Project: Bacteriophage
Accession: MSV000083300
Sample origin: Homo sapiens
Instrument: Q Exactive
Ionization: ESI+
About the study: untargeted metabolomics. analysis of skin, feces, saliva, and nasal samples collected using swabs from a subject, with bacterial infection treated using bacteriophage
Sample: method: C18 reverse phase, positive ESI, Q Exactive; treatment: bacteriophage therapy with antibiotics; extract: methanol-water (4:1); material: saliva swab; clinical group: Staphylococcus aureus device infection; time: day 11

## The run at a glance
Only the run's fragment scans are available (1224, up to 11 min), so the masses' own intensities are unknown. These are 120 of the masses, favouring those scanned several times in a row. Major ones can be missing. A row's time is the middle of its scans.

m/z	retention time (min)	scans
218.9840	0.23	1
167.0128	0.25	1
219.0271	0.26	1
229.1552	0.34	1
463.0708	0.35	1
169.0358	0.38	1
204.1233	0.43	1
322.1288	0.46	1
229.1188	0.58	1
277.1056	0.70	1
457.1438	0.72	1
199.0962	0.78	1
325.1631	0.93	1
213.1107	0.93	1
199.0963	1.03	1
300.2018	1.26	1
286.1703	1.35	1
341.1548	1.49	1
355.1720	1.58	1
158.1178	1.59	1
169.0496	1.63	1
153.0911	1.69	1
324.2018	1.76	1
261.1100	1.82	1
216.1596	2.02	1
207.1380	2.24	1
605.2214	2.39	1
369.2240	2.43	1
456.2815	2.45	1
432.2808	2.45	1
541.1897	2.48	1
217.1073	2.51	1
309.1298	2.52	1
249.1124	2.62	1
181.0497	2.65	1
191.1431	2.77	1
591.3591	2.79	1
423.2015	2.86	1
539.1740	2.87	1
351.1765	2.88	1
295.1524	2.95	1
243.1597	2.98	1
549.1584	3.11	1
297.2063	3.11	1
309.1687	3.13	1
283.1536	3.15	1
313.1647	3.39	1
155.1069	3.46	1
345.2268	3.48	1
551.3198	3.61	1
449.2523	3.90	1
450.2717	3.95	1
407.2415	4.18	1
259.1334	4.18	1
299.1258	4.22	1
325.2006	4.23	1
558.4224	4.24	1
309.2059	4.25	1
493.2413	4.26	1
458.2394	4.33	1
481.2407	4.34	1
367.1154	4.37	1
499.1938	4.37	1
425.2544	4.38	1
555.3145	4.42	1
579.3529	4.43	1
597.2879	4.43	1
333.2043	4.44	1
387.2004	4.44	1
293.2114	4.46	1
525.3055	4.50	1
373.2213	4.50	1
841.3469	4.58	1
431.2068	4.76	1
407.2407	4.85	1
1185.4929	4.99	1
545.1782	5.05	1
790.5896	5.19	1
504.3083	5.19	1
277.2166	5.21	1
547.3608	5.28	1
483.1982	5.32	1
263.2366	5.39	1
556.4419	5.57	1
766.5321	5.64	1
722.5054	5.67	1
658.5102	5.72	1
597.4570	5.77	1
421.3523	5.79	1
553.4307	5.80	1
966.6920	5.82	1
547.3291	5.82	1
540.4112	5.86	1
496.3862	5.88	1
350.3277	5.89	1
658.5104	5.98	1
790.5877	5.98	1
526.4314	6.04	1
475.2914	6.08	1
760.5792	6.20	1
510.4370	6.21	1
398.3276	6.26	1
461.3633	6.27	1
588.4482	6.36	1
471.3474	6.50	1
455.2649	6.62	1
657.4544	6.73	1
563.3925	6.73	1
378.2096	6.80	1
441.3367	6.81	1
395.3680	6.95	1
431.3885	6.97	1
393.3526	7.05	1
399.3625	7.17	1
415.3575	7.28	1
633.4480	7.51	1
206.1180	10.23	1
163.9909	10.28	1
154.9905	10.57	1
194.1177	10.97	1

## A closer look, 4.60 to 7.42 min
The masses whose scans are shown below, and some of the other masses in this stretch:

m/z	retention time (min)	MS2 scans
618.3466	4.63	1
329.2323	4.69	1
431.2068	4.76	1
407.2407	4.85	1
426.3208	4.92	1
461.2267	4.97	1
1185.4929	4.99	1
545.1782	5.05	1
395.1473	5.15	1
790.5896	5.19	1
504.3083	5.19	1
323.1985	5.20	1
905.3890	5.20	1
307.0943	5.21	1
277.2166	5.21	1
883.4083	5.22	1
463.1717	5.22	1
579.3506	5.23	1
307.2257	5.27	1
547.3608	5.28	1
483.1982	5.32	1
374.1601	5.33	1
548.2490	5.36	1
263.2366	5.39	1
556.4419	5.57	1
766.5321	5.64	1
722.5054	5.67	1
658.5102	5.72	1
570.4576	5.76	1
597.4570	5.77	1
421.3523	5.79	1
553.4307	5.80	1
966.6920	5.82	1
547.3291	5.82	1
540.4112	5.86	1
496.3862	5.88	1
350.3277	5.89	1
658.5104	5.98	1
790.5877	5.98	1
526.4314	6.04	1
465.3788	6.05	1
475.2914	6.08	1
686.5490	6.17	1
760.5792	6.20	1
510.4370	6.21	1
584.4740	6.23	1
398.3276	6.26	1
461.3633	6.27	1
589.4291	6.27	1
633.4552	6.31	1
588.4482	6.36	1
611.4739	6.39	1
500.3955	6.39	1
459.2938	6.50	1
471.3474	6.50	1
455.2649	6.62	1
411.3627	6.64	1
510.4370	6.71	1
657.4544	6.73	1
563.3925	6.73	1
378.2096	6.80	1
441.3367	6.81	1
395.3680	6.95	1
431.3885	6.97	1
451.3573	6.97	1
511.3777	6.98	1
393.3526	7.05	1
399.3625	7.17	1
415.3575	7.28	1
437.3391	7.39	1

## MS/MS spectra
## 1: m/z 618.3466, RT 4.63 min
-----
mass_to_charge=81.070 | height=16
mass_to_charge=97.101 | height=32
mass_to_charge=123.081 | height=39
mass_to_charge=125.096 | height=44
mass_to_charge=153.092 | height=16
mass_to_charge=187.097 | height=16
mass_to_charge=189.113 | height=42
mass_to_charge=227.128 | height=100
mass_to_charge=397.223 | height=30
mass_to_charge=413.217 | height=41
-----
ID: Fragments with one fitting formula: 153.092 C9H13O2+, 125.096 C8H13O+, 123.081 C8H11O+, 97.101 C7H13+, 81.070 C6H9+. Ranked ion formulas (unconfirmed): C30H52NO12+, score 0.17.

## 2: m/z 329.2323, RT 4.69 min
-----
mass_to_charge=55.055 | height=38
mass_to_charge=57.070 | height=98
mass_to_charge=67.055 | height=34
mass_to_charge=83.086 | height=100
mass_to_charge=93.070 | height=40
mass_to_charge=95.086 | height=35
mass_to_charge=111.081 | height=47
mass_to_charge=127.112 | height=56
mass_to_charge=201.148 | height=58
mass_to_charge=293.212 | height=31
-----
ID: Best ion formula, uncertain: C18H33O5+. Confidence 0.81.
Peak formulas, by exact mass:
m/z 55.055 C4H7+
m/z 57.070 C4H9+
m/z 67.055 C5H7+
m/z 83.086 C6H11+
m/z 93.070 C7H9+
m/z 95.086 C7H11+
m/z 111.081 C7H11O+
m/z 127.112 C8H15O+
m/z 201.148 C11H21O3+ (C7H12O2 lost)
m/z 293.212 C18H29O3+ (2 H2O lost)

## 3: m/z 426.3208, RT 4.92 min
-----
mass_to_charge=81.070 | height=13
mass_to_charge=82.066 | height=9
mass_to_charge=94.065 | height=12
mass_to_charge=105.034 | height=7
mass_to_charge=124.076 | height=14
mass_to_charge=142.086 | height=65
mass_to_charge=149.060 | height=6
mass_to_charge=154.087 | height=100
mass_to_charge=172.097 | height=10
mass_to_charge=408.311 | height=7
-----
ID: Best ion formula, uncertain: C24H44NO5+. Confidence 0.69.
Peak formulas, by exact mass:
m/z 81.070 C6H9+
m/z 82.066 C5H8N+
m/z 94.065 C6H8N+
m/z 105.034 C7H5O+
m/z 124.076 C7H10NO+
m/z 142.086 C7H12NO2+
m/z 149.060 C9H9O2+
m/z 154.087 C8H12NO2+
m/z 172.097 C8H14NO3+
m/z 408.311 C24H42NO4+ (H2O lost)

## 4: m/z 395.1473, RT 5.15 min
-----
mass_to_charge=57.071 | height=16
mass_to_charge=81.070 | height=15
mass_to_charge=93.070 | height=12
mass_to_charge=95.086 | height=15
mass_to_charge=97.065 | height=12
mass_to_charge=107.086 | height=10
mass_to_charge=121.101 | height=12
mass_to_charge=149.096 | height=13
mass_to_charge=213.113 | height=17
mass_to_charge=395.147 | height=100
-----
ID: Ion C21H24NaO6+, likely [M+Na]+ of C21H24O6; structure open. Confidence 0.76.
Peak formulas, by exact mass:
m/z 57.071 C4H9+
m/z 81.070 C6H9+
m/z 93.070 C7H9+
m/z 95.086 C7H11+
m/z 97.065 C6H9O+
m/z 107.086 C8H11+
m/z 121.101 C9H13+
m/z 149.096 C10H13O+
m/z 213.113 C11H17O4+ (C10H7NaO2 lost)
m/z 395.147 precursor

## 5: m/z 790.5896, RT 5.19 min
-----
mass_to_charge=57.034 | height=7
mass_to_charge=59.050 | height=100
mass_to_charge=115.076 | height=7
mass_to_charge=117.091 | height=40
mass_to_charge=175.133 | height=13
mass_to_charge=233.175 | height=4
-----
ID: [M+NH4]+ of C39H80O14, probably CC(O)COC(C)COC(C)COC(C)COC(C)COC(C)COC(C)COC(C)COC(C)COC(C)COC(C)COC(C)COC(C)CO. Confidence 0.77. Likely class: Organooxygen compounds.
Possible structures for C39H80O14 [M+NH4]+ (probability):
CC(O)COC(C)COC(C)COC(C)COC(C)COC(C)COC(C)COC(C)COC(C)COC(C)COC(C)COC(C)COC(C)CO 77%
none of these 23%
Peak formulas, by exact mass:
m/z 57.034 C3H5O+
m/z 59.050 C3H7O+
m/z 115.076 C6H11O2+
m/z 117.091 C6H13O2+
m/z 175.133 C9H19O3+

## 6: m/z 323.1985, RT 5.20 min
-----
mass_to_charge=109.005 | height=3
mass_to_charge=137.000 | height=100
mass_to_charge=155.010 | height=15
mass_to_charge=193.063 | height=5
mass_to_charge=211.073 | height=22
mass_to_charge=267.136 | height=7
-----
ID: [M+H]+ of C15H31O5P, probably butyl 3-dibutoxyphosphorylpropanoate, CCCCOC(=O)CCP(=O)(OCCCC)OCCCC. Confidence 0.73. Likely class: Organic phosphonic acids and derivatives.
Possible structures for C15H31O5P [M+H]+ (probability):
butyl 3-dibutoxyphosphorylpropanoate, CCCCOC(=O)CCP(=O)(OCCCC)OCCCC 73%
none of these 27%
Peak formulas, by exact mass:
m/z 137.000 C3H6O4P+ (C12H26O lost)
m/z 155.010 C3H8O5P+ (C12H24 lost)
m/z 193.063 C7H14O4P+ (C8H18O lost)
m/z 211.073 C7H16O5P+ (C8H16 lost)
m/z 267.136 C11H24O5P+ (C4H8 lost)

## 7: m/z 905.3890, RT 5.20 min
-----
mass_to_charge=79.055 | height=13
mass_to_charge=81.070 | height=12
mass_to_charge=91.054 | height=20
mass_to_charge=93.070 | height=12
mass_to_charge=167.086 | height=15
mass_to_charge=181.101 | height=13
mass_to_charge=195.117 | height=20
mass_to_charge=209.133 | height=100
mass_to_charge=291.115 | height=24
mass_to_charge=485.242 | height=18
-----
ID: Fragments with one fitting formula: 93.070 C7H9+, 91.054 C7H7+, 81.070 C6H9+, 79.055 C6H7+.

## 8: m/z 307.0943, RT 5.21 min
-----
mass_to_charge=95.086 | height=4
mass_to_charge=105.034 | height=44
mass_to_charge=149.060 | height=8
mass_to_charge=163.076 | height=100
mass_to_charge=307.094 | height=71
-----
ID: [M+Na]+ of C17H16O4; best candidate, uncertain: CC(COC(=O)c1ccccc1)OC(=O)c1ccccc1. Confidence 0.56.
Possible structures for C17H16O4 [M+Na]+ (probability):
CC(COC(=O)c1ccccc1)OC(=O)c1ccccc1 56%
3-benzoyloxypropyl benzoate, O=C(OCCCOC(=O)c1ccccc1)c1ccccc1 18%
none of these 26%
Peak formulas, by exact mass:
m/z 105.034 C7H5O+
m/z 149.060 C9H9O2+ (C8H7NaO2 lost)
m/z 163.076 C10H11O2+ (C7H5NaO2 lost)
m/z 307.094 precursor

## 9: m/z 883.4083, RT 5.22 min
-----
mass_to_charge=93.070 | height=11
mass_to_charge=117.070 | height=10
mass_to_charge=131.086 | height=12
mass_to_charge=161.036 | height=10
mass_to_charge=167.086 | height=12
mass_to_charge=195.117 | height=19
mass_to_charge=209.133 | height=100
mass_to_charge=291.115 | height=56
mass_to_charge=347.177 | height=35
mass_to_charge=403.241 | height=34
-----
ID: Fragments with one fitting formula: 131.086 C10H11+, 117.070 C9H9+, 93.070 C7H9+.

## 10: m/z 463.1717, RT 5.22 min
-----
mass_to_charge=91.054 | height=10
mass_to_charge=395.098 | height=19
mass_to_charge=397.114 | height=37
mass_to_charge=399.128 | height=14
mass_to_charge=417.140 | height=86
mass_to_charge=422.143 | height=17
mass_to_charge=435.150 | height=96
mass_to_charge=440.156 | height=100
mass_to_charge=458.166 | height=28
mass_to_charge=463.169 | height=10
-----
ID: Fragments with one fitting formula: 91.054 C7H7+.

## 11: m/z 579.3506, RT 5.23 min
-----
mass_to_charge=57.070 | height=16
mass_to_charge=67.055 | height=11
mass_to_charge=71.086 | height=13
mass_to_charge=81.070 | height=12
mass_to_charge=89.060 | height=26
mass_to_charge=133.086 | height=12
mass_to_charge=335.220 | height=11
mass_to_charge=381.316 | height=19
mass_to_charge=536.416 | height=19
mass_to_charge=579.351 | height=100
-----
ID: Best ion formula, uncertain: C30H52NaO9+. Another ion of the same compound would help confirm this. Confidence 0.53.
Peak formulas, by exact mass:
m/z 57.070 C4H9+
m/z 67.055 C5H7+
m/z 71.086 C5H11+
m/z 81.070 C6H9+
m/z 89.060 C4H9O2+
m/z 133.086 C6H13O3+
m/z 335.220 C18H32NaO4+
m/z 381.316 C27H41O+
m/z 579.351 precursor

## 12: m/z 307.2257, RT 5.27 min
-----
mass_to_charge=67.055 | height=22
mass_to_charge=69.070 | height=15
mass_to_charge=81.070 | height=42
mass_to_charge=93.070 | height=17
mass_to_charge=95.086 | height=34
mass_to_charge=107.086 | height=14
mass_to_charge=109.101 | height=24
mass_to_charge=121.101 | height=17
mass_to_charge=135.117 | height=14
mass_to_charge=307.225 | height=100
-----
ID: Ion formula C19H31O3+; adduct and structure open. Confidence 1.00.
Peak formulas, by exact mass:
m/z 67.055 C5H7+
m/z 69.070 C5H9+
m/z 81.070 C6H9+
m/z 93.070 C7H9+
m/z 95.086 C7H11+
m/z 107.086 C8H11+
m/z 109.101 C8H13+ (C11H18O3 lost)
m/z 121.101 C9H13+ (C10H18O3 lost)
m/z 135.117 C10H15+ (C9H16O3 lost)
m/z 307.225 precursor

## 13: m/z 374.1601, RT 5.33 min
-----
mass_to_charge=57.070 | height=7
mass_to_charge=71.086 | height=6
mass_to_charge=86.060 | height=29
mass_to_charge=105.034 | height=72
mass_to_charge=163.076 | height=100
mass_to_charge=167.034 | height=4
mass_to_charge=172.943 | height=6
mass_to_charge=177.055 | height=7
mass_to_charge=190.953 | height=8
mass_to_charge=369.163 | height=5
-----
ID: Ion formula C20H24NO6+; adduct and structure open. Confidence 0.93.
Peak formulas, by exact mass:
m/z 57.070 C4H9+
m/z 71.086 C5H11+
m/z 105.034 C7H5O+
m/z 163.076 C10H11O2+
m/z 167.034 C8H7O4+
m/z 177.055 C10H9O3+ (C10H15NO3 lost)

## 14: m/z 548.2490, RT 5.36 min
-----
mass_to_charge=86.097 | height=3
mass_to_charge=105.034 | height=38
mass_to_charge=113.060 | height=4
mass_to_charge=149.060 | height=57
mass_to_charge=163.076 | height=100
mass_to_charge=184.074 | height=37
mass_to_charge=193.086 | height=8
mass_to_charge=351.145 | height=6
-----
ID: Ranked ion formulas (unconfirmed): C28H38NO10+, score 0.85. The first would be C28H34O10 as [M+NH4]+. Under C28H38NO10+: fragment formulas: 351.145 C18H23O7+, 193.086 C11H13O3+, 163.076 C10H11O2+, 149.060 C9H9O2+, 105.034 C7H5O+.

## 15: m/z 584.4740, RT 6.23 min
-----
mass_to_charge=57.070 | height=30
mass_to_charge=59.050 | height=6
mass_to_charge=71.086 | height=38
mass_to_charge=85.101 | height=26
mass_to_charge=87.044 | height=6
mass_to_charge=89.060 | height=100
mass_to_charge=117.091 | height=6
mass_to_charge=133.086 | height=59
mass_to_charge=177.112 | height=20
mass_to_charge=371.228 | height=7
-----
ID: Tentatively CCCCCCCCCCCCCCOCCOCCOCCOCCOCCOCCOCCOCCO or a related isomer (C30H62O9, [M+NH4]+). Confidence 0.50. Likely class: Organooxygen compounds.
Peak formulas, by exact mass:
m/z 57.070 C4H9+
m/z 59.050 C3H7O+
m/z 71.086 C5H11+
m/z 85.101 C6H13+
m/z 87.044 C4H7O2+
m/z 89.060 C4H9O2+
m/z 117.091 C6H13O2+
m/z 133.086 C6H13O3+
m/z 177.112 C8H17O4+
m/z 371.228 C16H35O9+

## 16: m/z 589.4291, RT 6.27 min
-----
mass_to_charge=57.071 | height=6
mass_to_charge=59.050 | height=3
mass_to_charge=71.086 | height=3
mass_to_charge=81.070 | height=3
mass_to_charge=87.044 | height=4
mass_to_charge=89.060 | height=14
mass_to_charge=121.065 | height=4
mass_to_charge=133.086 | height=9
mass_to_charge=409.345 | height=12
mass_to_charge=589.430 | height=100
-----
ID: Appears at about the same time as scan 15, and together they fit one molecule, C30H62O9, as [M+NH4]+ there and [M+Na]+ here. So this ion is probably C30H62NaO9+.
Peak formulas, by exact mass:
m/z 57.071 C4H9+
m/z 59.050 C3H7O+
m/z 71.086 C5H11+
m/z 81.070 C6H9+
m/z 87.044 C4H7O2+
m/z 89.060 C4H9O2+
m/z 121.065 C8H9O+
m/z 133.086 C6H13O3+
m/z 589.430 precursor

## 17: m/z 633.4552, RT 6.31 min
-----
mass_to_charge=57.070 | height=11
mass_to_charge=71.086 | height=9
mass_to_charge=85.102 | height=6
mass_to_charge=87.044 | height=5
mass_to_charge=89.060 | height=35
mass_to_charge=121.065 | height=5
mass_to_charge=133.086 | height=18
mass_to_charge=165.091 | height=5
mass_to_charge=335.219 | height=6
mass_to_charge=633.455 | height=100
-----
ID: Ion C32H66NaO10+, likely [M+Na]+ of C32H66O10; structure open. Another ion of the same compound would help confirm this. Confidence 0.85.
Peak formulas, by exact mass:
m/z 57.070 C4H9+
m/z 71.086 C5H11+
m/z 85.102 C6H13+
m/z 87.044 C4H7O2+
m/z 89.060 C4H9O2+
m/z 121.065 C8H9O+
m/z 133.086 C6H13O3+
m/z 165.091 C10H13O2+
m/z 633.455 precursor

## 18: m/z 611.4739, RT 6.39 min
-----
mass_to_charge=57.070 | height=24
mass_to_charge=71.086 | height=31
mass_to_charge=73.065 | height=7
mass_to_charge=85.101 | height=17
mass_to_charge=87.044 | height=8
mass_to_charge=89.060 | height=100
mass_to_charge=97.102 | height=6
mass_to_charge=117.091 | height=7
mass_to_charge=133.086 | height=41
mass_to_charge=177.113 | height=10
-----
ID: Comes out with scan 17, and together they fit one molecule, C32H66O10, as [M+Na]+ there and [M+H]+ here. Tentatively CCCCCCCCCCCCCCOCCOCCOCCOCCOCCOCCOCCOCCOCCO or a related isomer (C32H66O10, [M+H]+). Confidence 0.56.
Peak formulas, by exact mass:
m/z 57.070 C4H9+
m/z 71.086 C5H11+
m/z 73.065 C4H9O+
m/z 85.101 C6H13+
m/z 87.044 C4H7O2+
m/z 89.060 C4H9O2+
m/z 97.102 C7H13+
m/z 117.091 C6H13O2+
m/z 133.086 C6H13O3+
m/z 177.113 C8H17O4+

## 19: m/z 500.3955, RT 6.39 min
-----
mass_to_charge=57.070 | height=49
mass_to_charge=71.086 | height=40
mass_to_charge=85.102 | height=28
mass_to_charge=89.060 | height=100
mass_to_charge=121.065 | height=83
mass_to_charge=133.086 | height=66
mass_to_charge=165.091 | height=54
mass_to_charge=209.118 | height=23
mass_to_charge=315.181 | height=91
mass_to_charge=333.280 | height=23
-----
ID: Ion formula C28H54NO6+; adduct and structure open. Confidence 0.96.
Peak formulas, by exact mass:
m/z 57.070 C4H9+
m/z 71.086 C5H11+
m/z 85.102 C6H13+
m/z 121.065 C8H9O+
m/z 165.091 C10H13O2+
m/z 209.118 C12H17O3+
m/z 315.181 C16H27O6+ (C12H27N lost)

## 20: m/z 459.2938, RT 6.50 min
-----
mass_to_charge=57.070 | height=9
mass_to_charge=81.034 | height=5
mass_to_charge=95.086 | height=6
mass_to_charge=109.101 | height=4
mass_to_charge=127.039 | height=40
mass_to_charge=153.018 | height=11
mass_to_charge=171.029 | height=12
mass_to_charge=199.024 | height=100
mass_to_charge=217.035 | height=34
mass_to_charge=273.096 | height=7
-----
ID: Ion C24H43O8+, likely [M+H]+ of C24H42O8; structure open. Confidence 0.93. Likely class: Carboxylic acids and derivatives.
Possible structures for C24H42O8 [M+H]+ (probability):
tetrabutyl butane-1,2,3,4-tetracarboxylate, CCCCOC(=O)CC(C(=O)OCCCC)C(CC(=O)OCCCC)C(=O)OCCCC 37%
tetrakis(2-methylpropyl) butane-1,2,3,4-tetracarboxylate, CC(C)COC(=O)CC(C(=O)OCC(C)C)C(CC(=O)OCC(C)C)C(=O)OCC(C)C 13%
tetrabutan-2-yl butane-1,2,3,4-tetracarboxylate, CCC(C)OC(=O)CC(C(=O)OC(C)CC)C(CC(=O)OC(C)CC)C(=O)OC(C)CC 4%
tetratert-butyl butane-1,2,3,4-tetracarboxylate, CC(C)(C)OC(=O)CC(C(=O)OC(C)(C)C)C(CC(=O)OC(C)(C)C)C(=O)OC(C)(C)C 3%
none of these 43%
Peak formulas, by exact mass:
m/z 57.070 C4H9+
m/z 81.034 C5H5O+
m/z 95.086 C7H11+
m/z 109.101 C8H13+
m/z 127.039 C6H7O3+
m/z 153.018 C7H5O4+
m/z 171.029 C7H7O5+
m/z 199.024 C8H7O6+
m/z 217.035 C8H9O7+

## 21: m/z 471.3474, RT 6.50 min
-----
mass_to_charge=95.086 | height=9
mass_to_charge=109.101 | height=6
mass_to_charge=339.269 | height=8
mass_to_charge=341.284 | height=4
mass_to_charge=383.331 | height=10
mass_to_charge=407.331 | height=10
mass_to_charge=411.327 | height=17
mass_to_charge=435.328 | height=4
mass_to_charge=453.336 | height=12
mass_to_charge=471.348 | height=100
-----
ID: Ion formula C30H47O4+; adduct and structure open. Confidence 0.99.
Peak formulas, by exact mass:
m/z 95.086 C7H11+
m/z 109.101 C8H13+
m/z 339.269 C24H35O+ (C6H12O3 lost)
m/z 341.284 C24H37O+ (C6H10O3 lost)
m/z 383.331 C27H43O+ (C3H4O3 lost)
m/z 407.331 C29H43O+ (CH2O2 + H2O lost)
m/z 411.327 C28H43O2+ (C2H4O2 lost)
m/z 435.328 C30H43O2+ (2 H2O lost)
m/z 453.336 C30H45O3+ (H2O lost)
m/z 471.348 precursor

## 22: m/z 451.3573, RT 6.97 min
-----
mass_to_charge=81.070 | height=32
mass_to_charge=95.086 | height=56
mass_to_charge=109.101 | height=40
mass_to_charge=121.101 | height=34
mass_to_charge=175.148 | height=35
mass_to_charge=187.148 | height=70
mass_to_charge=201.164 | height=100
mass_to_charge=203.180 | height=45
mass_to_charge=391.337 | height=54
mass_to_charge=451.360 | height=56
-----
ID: Ion formula C31H47O2+; adduct and structure open. Confidence 1.00.
Peak formulas, by exact mass:
m/z 81.070 C6H9+
m/z 95.086 C7H11+
m/z 109.101 C8H13+
m/z 121.101 C9H13+
m/z 175.148 C13H19+
m/z 187.148 C14H19+
m/z 201.164 C15H21+
m/z 203.180 C15H23+
m/z 391.337 C29H43+ (C2H4O2 lost)
m/z 451.360 precursor

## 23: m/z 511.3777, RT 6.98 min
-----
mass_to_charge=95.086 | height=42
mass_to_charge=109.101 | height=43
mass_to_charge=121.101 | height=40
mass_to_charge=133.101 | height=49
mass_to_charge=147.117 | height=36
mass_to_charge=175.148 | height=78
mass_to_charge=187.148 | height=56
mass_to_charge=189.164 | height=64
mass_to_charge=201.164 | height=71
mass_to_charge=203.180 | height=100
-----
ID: Ion formula C33H51O4+; adduct and structure open. Confidence 1.00.
Peak formulas, by exact mass:
m/z 95.086 C7H11+
m/z 109.101 C8H13+
m/z 121.101 C9H13+
m/z 133.101 C10H13+
m/z 147.117 C11H15+
m/z 175.148 C13H19+
m/z 187.148 C14H19+
m/z 189.164 C14H21+
m/z 201.164 C15H21+
m/z 203.180 C15H23+

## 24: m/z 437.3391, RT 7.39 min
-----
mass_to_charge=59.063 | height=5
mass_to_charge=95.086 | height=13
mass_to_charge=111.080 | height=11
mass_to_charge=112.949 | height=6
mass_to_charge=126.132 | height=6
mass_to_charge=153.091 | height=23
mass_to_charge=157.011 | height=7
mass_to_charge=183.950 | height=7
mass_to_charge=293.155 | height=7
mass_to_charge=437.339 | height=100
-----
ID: Ion formula C28H46NaO2+; adduct and structure open. Another ion of the same compound would help confirm this. Confidence 0.93.
Peak formulas, by exact mass:
m/z 95.086 C7H11+
m/z 111.080 C7H11O+
m/z 153.091 C9H13O2+
m/z 437.339 precursor

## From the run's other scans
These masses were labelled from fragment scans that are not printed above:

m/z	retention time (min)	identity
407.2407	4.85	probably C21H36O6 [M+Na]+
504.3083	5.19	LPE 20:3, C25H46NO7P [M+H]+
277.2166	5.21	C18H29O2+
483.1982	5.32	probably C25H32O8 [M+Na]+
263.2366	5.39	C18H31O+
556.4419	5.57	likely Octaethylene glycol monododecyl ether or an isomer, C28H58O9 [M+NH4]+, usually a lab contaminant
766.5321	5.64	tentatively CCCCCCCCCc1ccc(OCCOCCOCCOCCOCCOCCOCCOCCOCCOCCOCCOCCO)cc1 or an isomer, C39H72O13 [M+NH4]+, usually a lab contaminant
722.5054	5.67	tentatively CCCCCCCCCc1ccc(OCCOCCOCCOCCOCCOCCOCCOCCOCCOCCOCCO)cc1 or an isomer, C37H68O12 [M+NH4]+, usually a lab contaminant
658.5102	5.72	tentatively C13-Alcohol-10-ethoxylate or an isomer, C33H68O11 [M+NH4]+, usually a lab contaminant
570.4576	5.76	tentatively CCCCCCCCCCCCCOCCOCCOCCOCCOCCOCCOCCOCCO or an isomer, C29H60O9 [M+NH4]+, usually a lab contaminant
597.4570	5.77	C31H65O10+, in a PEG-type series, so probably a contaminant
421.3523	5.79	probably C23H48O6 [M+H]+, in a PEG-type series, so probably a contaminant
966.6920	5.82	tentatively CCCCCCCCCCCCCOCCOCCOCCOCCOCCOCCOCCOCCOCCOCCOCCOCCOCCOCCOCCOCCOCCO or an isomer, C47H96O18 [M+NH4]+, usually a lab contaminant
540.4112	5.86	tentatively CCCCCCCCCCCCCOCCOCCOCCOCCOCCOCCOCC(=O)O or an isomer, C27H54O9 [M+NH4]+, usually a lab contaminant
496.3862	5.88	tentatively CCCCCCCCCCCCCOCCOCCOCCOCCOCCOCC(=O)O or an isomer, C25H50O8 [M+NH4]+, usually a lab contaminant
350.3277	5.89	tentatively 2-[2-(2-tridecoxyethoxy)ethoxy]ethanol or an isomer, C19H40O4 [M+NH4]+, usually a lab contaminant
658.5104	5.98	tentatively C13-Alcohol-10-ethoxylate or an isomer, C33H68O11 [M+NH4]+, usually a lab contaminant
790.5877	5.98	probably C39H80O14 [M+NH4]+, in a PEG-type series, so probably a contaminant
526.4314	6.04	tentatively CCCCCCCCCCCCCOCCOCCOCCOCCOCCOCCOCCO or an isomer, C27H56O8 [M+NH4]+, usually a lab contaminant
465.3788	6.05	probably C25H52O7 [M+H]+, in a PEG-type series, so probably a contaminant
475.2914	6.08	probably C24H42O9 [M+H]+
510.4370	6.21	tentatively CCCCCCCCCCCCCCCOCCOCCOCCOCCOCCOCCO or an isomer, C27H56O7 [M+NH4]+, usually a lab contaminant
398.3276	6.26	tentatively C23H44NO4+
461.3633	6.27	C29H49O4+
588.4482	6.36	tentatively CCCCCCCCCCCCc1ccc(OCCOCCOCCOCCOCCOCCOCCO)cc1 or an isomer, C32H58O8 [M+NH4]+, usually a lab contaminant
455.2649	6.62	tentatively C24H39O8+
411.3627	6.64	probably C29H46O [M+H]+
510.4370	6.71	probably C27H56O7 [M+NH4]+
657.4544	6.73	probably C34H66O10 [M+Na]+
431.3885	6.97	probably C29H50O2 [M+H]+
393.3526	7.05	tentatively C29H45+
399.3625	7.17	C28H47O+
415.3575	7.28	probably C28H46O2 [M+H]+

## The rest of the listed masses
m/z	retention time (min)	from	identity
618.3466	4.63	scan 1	unknown
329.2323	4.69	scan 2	tentatively C18H33O5+
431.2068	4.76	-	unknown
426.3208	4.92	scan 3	tentatively C24H44NO5+
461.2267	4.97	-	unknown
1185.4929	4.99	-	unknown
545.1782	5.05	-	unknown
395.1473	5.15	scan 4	probably C21H24O6 [M+Na]+
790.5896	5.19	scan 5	likely CC(O)COC(C)COC(C)COC(C)COC(C)COC(C)COC(C)COC(C)COC(C)COC(C)COC(C)COC(C)COC(C)CO, C39H80O14 [M+NH4]+, usually a lab contaminant
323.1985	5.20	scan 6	likely butyl 3-dibutoxyphosphorylpropanoate, C15H31O5P [M+H]+, usually a lab contaminant
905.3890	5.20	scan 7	unknown
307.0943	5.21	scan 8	tentatively CC(COC(=O)c1ccccc1)OC(=O)c1ccccc1, C17H16O4 [M+Na]+, usually a lab contaminant
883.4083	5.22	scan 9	unknown
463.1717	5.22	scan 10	unknown
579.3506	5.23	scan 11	tentatively C30H52NaO9+
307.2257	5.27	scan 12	C19H31O3+
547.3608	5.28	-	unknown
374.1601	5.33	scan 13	C20H24NO6+
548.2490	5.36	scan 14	unknown
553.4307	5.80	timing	probably [M+H]+ of the molecule that gives 570.4576 (tentatively CCCCCCCCCCCCCOCCOCCOCCOCCOCCOCCOCCOCCO or an isomer), usually a lab contaminant
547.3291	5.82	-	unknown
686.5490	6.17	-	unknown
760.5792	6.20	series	likely an ethoxylated polymer, in a series with steps of C2H4O
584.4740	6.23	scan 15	tentatively CCCCCCCCCCCCCCOCCOCCOCCOCCOCCOCCOCCOCCO or an isomer, C30H62O9 [M+NH4]+, usually a lab contaminant
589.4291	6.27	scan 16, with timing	probably [M+Na]+ of the molecule that gives 584.4740 (tentatively CCCCCCCCCCCCCCOCCOCCOCCOCCOCCOCCOCCOCCO or an isomer), usually a lab contaminant
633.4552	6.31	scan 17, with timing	probably [M+Na]+ of the molecule that gives 611.4739 (tentatively CCCCCCCCCCCCCCOCCOCCOCCOCCOCCOCCOCCOCCOCCO or an isomer), usually a lab contaminant
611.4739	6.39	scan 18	tentatively CCCCCCCCCCCCCCOCCOCCOCCOCCOCCOCCOCCOCCOCCO or an isomer, C32H66O10 [M+H]+, usually a lab contaminant
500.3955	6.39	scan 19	C28H54NO6+
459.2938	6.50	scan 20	probably C24H42O8 [M+H]+
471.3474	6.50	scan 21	C30H47O4+
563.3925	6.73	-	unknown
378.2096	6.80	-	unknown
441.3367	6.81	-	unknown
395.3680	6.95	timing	probably [M+H-2H2O]+ of the molecule that gives 431.3885 (C29H50O2)
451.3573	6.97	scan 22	C31H47O2+
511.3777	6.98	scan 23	C33H51O4+
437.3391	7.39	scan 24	probably C28H46NaO2+

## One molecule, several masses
- At 5.76 min, 2 masses probably come from one molecule, tentatively CCCCCCCCCCCCCOCCOCCOCCOCCOCCOCCOCCOCCO or an isomer (C29H60O9), usually a lab contaminant: 570.4576 [M+NH4]+ and 553.4307 [M+H]+.
- At 6.23 min, 2 masses probably come from one molecule, tentatively CCCCCCCCCCCCCCOCCOCCOCCOCCOCCOCCOCCOCCO or an isomer (C30H62O9), usually a lab contaminant: 584.4740 [M+NH4]+ and 589.4291 [M+Na]+.
- At 6.39 min, 2 masses probably come from one molecule, tentatively CCCCCCCCCCCCCCOCCOCCOCCOCCOCCOCCOCCOCCOCCO or an isomer (C32H66O10), usually a lab contaminant: 611.4739 [M+H]+ and 633.4552 [M+Na]+.
- At 6.97 min, 2 masses probably come from one molecule, C29H50O2: 431.3885 [M+H]+ and 395.3680 [M+H-2H2O]+.